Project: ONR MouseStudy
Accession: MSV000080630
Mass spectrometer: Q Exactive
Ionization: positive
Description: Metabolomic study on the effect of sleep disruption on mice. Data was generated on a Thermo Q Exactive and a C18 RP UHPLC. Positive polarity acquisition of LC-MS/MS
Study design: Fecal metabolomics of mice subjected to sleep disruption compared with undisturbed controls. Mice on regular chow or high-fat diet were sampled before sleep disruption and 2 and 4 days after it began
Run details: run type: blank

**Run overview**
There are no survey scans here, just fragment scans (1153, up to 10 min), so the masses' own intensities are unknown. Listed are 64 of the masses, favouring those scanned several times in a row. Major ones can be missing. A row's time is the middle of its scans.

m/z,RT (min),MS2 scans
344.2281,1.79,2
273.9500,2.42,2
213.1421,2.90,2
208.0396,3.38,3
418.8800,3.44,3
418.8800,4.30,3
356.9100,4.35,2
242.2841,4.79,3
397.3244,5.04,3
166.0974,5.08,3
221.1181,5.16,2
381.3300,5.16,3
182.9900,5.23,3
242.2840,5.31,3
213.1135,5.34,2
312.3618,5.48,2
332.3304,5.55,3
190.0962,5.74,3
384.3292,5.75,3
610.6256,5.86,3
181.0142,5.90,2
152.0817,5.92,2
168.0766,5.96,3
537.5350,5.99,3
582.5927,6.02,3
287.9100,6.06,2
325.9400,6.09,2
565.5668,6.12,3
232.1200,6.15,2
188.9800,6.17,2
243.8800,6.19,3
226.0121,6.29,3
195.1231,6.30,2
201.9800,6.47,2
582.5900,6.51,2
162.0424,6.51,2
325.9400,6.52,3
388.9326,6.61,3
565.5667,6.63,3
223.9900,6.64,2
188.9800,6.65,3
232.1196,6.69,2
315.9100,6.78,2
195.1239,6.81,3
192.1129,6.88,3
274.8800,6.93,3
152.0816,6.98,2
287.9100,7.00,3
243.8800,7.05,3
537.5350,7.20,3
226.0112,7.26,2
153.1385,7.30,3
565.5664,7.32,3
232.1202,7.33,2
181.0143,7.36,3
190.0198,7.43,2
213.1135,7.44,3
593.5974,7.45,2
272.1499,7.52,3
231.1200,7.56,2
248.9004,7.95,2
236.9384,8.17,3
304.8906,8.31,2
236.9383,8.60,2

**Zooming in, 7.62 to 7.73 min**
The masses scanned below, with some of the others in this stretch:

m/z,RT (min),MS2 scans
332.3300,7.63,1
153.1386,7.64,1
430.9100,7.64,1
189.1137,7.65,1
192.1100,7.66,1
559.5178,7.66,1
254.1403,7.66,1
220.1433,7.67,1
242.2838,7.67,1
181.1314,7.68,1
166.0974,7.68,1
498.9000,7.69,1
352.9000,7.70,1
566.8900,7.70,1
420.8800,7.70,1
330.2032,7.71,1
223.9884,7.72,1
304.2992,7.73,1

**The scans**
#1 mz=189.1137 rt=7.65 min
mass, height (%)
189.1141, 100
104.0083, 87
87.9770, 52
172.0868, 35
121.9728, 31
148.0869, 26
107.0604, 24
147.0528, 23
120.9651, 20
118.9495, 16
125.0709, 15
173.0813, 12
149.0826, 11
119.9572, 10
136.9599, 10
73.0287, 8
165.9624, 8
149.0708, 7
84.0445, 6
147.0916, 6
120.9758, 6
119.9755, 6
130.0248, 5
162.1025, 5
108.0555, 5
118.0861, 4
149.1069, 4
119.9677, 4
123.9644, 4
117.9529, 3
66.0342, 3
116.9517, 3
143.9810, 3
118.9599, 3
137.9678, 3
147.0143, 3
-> Neutral losses: NH3 to 172.0868. Ion formula probably C10H13N4+. A better scan would help confirm this.

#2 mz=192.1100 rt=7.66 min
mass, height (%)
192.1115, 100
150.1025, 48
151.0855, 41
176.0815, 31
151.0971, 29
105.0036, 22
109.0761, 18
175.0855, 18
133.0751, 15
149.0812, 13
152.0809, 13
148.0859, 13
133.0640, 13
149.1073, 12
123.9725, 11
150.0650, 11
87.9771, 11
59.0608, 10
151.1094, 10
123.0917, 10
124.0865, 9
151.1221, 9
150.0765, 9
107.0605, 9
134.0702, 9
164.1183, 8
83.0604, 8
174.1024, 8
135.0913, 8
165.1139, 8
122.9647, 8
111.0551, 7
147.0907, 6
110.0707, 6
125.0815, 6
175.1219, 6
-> By mass alone: 124.0865 C6H10N3+, 123.0917 C7H11N2+, 109.0761 C6H9N2+, 83.0604 C4H7N2+, 59.0608 C2H7N2+. No confident formula. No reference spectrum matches.

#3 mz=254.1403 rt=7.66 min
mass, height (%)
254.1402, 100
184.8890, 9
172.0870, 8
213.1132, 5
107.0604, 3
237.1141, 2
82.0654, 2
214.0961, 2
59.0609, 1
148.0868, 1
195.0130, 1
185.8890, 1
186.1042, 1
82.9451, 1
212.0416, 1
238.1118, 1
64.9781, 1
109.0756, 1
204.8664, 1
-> Neutral losses: NH3 to 237.1141. Assigned product ions: 237.1141 C14H13N4+, 213.1132 C12H13N4+, 172.0870 C10H10N3+, 107.0604 C6H7N2+, 82.0654 C5H8N+, 59.0609 C2H7N2+. Ion formula probably C14H16N5+.

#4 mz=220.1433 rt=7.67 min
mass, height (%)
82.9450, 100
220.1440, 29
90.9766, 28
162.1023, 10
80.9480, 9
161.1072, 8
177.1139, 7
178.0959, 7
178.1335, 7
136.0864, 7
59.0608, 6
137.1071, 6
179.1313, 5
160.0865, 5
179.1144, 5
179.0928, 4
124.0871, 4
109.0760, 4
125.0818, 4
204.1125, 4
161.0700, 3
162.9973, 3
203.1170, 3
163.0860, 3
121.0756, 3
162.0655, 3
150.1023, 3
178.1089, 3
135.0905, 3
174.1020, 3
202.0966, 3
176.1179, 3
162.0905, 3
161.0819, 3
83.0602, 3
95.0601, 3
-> Ion formula probably C12H18N3O+. This ion alone may not settle the call. Some main peaks are unassigned, so the spectrum may be mixed.

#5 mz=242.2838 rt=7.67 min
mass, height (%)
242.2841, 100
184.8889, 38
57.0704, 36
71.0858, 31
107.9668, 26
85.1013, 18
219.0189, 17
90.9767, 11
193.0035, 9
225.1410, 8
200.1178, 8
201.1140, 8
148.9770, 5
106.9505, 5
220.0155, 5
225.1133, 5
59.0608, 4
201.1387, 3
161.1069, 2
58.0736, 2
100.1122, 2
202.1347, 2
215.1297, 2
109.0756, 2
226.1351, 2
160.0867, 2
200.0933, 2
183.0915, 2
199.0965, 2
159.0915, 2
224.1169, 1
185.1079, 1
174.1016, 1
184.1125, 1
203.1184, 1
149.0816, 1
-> Ion formula C16H36N+; adduct and structure open.

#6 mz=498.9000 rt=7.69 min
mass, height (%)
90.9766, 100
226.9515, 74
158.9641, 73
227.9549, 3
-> Reads as salt cluster ion.

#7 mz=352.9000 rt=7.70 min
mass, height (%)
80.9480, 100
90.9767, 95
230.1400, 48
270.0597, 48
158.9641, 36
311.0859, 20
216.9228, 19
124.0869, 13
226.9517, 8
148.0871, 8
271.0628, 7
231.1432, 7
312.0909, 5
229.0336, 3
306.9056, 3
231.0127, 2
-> Probably not a sample metabolite as such: salt cluster ion, C4H4O8ClNa6+.

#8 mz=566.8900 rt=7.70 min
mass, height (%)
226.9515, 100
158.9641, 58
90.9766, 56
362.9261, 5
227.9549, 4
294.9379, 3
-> Reads as salt cluster ion.

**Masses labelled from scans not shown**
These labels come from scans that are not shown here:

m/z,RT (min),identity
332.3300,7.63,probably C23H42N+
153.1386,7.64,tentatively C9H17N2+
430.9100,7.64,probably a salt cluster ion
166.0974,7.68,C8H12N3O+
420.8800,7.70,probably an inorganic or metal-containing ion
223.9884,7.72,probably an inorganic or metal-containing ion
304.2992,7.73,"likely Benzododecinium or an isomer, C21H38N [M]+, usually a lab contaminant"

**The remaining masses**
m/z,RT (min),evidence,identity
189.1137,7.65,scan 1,tentatively C10H13N4+
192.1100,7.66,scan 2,unknown
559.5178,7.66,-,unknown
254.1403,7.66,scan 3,tentatively C14H16N5+
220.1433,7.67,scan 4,tentatively C12H18N3O+ (the spectrum may be mixed)
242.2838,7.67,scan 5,probably C16H36N+
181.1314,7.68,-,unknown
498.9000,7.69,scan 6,probably a salt cluster ion
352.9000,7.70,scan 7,probably a salt cluster ion
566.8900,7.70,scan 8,probably a salt cluster ion
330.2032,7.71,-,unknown